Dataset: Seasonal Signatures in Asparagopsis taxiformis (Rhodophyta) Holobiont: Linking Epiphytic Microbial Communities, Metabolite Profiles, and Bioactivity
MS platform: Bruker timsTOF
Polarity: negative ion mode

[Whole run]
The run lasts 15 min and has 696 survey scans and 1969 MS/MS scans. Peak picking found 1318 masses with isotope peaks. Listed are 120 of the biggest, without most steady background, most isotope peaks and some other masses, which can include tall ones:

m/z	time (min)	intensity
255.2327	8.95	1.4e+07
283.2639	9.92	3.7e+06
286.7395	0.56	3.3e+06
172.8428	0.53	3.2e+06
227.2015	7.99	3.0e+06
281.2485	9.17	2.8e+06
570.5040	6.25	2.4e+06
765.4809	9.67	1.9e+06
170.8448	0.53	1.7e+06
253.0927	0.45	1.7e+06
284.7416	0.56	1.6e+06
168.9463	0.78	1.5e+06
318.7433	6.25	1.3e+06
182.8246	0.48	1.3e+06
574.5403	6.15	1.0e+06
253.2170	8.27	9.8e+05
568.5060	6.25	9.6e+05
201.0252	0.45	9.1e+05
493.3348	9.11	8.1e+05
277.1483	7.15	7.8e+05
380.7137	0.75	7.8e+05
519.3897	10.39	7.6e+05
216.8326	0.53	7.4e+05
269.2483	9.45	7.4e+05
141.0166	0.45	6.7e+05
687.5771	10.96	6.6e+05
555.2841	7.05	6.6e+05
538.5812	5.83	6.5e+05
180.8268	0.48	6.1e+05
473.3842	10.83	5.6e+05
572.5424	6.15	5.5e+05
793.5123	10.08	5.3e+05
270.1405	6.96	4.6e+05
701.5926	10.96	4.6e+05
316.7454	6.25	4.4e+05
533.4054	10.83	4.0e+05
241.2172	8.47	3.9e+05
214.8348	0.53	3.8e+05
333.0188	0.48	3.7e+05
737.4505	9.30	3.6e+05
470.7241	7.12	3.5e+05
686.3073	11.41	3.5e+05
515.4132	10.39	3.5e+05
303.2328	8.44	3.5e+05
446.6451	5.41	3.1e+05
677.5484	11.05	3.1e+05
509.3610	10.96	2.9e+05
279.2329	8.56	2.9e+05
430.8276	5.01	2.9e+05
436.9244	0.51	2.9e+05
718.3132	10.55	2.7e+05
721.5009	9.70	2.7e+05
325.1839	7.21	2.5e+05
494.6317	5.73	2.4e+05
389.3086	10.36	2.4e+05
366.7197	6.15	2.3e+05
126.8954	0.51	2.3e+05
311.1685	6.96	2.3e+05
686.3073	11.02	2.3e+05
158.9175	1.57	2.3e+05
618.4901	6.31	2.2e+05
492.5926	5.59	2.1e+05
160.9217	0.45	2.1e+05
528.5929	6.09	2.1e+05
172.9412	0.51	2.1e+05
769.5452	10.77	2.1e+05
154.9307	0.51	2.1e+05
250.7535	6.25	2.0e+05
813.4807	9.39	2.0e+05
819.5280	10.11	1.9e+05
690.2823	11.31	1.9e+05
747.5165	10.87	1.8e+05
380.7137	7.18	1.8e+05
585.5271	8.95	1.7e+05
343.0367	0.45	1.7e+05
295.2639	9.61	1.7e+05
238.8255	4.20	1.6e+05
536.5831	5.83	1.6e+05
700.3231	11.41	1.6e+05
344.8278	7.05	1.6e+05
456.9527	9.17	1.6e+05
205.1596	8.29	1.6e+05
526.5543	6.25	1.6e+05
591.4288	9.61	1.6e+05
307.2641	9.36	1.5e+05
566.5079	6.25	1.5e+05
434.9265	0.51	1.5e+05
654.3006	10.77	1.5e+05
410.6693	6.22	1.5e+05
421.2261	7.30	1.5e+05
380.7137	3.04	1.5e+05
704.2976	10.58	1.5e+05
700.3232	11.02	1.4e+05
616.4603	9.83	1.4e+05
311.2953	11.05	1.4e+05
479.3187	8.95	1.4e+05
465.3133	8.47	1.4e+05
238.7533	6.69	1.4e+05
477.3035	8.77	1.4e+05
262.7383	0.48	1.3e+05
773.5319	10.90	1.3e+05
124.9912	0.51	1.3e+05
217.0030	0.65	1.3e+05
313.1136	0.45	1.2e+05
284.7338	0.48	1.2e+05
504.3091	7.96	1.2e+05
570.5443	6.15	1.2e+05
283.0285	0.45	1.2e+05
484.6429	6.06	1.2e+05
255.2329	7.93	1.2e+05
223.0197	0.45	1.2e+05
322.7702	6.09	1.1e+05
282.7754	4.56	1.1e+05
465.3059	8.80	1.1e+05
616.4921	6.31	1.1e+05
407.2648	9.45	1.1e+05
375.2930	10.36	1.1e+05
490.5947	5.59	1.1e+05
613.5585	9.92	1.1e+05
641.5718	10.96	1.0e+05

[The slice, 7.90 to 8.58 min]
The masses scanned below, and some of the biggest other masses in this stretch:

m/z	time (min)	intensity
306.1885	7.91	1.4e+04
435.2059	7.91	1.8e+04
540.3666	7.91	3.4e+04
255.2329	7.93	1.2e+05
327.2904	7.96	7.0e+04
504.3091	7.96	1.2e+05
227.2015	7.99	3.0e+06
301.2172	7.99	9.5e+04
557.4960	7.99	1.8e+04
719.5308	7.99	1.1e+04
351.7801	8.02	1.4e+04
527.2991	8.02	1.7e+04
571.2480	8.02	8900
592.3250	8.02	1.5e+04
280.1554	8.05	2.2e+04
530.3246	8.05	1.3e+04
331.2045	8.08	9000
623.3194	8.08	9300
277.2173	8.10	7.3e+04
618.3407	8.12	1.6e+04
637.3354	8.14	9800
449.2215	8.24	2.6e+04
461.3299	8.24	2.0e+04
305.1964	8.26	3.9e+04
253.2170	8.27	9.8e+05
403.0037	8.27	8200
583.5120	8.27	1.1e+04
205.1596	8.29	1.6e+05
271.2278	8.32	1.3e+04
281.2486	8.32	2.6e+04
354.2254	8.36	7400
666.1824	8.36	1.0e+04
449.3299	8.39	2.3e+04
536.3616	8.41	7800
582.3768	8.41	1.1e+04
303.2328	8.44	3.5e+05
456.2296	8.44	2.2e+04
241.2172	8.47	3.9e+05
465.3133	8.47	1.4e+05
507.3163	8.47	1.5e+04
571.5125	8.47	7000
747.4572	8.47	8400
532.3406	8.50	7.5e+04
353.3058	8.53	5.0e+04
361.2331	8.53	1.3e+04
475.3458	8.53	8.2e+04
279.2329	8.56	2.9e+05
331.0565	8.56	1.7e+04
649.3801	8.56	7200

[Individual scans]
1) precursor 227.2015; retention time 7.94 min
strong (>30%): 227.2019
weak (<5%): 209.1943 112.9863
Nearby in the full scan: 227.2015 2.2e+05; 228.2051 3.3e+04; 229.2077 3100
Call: Composition C14H27O2-; not identified further. This scan alone may not settle the call.

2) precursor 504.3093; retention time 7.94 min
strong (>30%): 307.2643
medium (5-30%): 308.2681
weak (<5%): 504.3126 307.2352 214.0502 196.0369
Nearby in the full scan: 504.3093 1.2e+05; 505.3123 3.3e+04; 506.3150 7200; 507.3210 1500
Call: Level 3: LPE 20:2 | C25H48NO7P | [M-H]-.
Fragment ions: 504.3126 = C25H47NO7P- precursor; 307.2643 = C20H35O2-

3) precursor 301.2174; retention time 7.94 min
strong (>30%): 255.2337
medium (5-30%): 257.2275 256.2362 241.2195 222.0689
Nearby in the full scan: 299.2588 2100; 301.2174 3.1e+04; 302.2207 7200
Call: Composition C20H29O2-; not identified further. Some main peaks are unassigned, so the spectrum may be mixed.

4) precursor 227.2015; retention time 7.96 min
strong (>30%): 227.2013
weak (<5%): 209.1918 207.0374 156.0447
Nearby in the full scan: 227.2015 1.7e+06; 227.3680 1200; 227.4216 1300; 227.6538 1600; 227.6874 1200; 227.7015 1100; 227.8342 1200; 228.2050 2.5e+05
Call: C14H27O2-; most likely C14H28O2 as [M-H]-. No structure assigned. Likely class: Fatty Acyls.
Fragment ions: 227.2013 = C14H27O2- precursor; 209.1918 = C14H25O-

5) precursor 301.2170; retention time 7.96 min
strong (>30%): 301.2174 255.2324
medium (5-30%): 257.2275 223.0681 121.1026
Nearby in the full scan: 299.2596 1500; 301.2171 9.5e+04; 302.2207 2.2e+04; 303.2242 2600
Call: C20H29O2-; most likely C20H30O2 as [M-H]-. No structure assigned. Some main peaks are unassigned, so the spectrum may be mixed.

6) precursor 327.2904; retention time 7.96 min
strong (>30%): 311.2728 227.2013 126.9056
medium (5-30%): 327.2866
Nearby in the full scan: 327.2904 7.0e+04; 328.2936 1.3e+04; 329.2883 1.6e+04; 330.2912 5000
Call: C20H39O3-; most likely C20H40O3 as [M-H]-. No structure assigned. Likely class: Fatty Acyls.
Fragment ions: 227.2013 = C14H27O2-

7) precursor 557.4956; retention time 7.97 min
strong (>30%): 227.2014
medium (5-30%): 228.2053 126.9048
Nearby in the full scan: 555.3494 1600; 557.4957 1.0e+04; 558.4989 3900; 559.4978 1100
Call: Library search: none. Tentative formulas, best first: C37H65O3-, score 0.62. Top candidate: [M-H]- of C37H66O3.

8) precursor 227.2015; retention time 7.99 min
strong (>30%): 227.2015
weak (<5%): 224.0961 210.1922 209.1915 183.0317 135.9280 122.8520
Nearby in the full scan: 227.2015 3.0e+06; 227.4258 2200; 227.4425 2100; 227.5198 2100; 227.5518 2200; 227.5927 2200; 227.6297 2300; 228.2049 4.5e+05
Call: Composition C14H27O2-; not identified further.
Fragment ions: 227.2015 = C14H27O2- precursor; 209.1915 = C14H25O-

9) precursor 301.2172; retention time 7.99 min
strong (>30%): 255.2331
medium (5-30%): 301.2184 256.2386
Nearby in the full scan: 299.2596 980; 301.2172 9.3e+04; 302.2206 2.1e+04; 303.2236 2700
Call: Ion formula probably C20H29O2-. Some main peaks are unassigned, so the spectrum may be mixed.

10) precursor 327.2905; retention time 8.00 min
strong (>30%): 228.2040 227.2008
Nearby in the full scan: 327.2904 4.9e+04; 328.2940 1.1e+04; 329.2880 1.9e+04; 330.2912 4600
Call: Composition C20H39O3-; not identified further. This scan alone may not settle the call. Some main peaks are unassigned, so the spectrum may be mixed.

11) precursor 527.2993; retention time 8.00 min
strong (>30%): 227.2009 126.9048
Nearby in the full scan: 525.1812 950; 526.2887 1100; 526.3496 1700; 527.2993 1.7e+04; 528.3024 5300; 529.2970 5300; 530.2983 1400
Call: Ion formula probably C25H48ClO9-. This ion alone may not settle the call. Some main peaks are unassigned, so the spectrum may be mixed.

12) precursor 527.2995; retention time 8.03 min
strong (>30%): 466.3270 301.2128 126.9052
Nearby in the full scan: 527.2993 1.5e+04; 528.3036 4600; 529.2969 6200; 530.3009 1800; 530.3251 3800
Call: Ion formula probably C25H48ClO9-. This ion alone may not settle the call. Some main peaks are unassigned, so the spectrum may be mixed.

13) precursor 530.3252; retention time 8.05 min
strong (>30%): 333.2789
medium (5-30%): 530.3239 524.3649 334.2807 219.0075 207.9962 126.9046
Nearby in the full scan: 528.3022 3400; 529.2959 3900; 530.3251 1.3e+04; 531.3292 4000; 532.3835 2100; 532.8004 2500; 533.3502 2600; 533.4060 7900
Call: A weak lead: LPE 22:3, C27H50NO7P, [M-H]-.
Fragment ions: 530.3239 = C27H49NO7P- precursor; 333.2789 = C22H37O2-; 219.0075 = C7H8O6P-

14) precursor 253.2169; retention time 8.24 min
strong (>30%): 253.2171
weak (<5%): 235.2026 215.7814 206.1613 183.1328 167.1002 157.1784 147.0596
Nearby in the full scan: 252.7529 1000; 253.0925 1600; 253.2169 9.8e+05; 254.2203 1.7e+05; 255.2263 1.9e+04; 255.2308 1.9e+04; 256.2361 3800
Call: Ion formula probably C16H29O2-. This scan alone may not settle the call.

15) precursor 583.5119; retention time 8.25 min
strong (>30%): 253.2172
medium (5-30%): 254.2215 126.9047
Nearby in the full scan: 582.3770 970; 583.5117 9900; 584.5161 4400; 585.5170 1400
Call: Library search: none. Tentative formulas, best first: C39H67O3-, score 0.13.

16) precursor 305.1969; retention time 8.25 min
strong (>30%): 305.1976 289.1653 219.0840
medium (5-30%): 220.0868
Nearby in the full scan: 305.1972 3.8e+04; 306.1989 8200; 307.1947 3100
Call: Ion formula probably C15H29O6-. This scan alone may not settle the call.

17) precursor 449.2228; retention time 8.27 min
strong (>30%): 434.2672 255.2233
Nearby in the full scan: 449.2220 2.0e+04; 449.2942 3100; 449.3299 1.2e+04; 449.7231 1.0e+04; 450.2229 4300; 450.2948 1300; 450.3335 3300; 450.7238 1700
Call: Likely multiply charged ion. This ion alone may not settle the call. The spectrum may be mixed.

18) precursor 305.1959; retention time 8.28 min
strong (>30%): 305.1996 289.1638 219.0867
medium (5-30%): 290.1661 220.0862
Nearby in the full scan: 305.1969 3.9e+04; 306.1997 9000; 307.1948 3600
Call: Ion formula probably C15H29O6-. This scan alone may not settle the call.

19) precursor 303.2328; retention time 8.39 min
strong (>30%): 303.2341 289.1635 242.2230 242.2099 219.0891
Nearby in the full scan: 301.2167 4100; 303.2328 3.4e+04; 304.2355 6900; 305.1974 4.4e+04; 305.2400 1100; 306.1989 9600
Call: Ion formula probably C20H31O2-. Some main peaks are unassigned, so the spectrum may be mixed.

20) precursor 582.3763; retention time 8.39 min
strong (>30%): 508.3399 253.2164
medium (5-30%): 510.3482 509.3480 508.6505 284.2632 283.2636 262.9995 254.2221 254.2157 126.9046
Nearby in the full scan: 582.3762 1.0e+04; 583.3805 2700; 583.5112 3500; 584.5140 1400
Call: A weak lead: LPC 18:0, C26H54NO7P, [M+CH3COO]-.
Fragment ions: 508.3399 = C25H51NO7P-; 283.2636 = C18H35O2-; 253.2164 = C16H29O2-

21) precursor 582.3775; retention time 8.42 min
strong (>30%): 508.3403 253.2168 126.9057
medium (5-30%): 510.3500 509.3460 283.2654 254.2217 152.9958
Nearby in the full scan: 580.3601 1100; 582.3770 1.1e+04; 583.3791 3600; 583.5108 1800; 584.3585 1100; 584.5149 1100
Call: A weak lead: LPC 18:0, C26H54NO7P, [M+CH3COO]-.
Fragment ions: 508.3403 = C25H51NO7P-; 283.2654 = C18H35O2-; 253.2168 = C16H29O2-; 152.9958 = C3H6O5P-

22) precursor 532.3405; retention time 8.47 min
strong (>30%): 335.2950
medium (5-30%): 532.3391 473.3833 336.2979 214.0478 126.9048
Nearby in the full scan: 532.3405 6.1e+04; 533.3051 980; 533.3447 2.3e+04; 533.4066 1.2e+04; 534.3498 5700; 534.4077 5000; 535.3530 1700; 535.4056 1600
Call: LPE 22:2, C27H52NO7P, [M-H]-; lysophosphatidylethanolamine by its class-specific fragments.
Fragment ions: 532.3391 = C27H51NO7P- precursor; 335.2950 = C22H39O2-; 214.0478 = C5H13NO6P-

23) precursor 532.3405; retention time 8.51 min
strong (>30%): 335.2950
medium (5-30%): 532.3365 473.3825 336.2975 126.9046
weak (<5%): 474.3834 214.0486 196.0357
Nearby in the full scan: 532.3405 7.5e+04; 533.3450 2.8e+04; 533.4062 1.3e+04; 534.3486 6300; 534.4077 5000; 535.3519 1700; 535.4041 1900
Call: LPE 22:2, C27H52NO7P, [M-H]-; lysophosphatidylethanolamine by its class-specific fragments.
Fragment ions: 532.3365 = C27H51NO7P- precursor; 335.2950 = C22H39O2-

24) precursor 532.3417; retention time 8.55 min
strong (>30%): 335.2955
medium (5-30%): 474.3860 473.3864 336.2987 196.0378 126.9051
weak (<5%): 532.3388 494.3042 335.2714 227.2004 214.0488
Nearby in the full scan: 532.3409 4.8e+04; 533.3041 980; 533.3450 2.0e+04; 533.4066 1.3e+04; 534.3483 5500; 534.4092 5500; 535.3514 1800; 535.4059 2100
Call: lysophosphatidylethanolamine; LPE 22:2; C27H52NO7P; [M-H]-.
Fragment ions: 532.3388 = C27H51NO7P- precursor; 335.2955 = C22H39O2-; 196.0378 = C5H11NO5P-

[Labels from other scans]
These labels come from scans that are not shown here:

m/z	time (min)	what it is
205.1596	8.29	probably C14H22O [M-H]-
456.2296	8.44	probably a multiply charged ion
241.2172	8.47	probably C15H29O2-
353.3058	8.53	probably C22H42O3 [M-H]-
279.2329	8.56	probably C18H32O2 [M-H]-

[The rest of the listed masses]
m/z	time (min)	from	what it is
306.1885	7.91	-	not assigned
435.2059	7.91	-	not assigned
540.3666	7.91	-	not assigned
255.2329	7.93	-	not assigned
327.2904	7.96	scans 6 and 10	probably C20H40O3 [M-H]-
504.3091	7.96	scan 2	LPE 20:2, C25H48NO7P [M-H]-
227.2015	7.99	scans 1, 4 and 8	probably C14H28O2 [M-H]-
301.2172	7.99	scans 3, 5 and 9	probably C20H30O2 [M-H]- (the spectrum may be mixed)
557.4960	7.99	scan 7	not assigned
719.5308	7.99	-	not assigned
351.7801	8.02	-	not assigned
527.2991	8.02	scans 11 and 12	tentatively C25H48ClO9- (the spectrum may be mixed)
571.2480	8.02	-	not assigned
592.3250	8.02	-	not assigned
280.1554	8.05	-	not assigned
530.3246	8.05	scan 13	tentatively LPE 22:3, C27H50NO7P [M-H]-
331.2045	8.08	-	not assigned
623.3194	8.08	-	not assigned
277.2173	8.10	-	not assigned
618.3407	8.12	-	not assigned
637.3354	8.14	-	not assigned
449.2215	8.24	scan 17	probably a multiply charged ion
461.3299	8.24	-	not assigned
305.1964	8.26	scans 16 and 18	tentatively C15H29O6-
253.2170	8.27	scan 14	tentatively C16H29O2-
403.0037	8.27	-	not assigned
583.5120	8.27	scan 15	not assigned
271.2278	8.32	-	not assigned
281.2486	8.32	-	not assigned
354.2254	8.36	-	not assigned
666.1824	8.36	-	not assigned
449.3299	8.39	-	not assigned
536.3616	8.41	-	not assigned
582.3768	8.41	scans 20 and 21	tentatively LPC 18:0, C26H54NO7P [M+CH3COO]-
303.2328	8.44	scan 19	tentatively C20H31O2- (the spectrum may be mixed)
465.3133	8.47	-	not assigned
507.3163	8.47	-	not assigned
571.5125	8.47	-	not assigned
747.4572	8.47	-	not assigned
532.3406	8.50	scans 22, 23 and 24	LPE 22:2, C27H52NO7P [M-H]-
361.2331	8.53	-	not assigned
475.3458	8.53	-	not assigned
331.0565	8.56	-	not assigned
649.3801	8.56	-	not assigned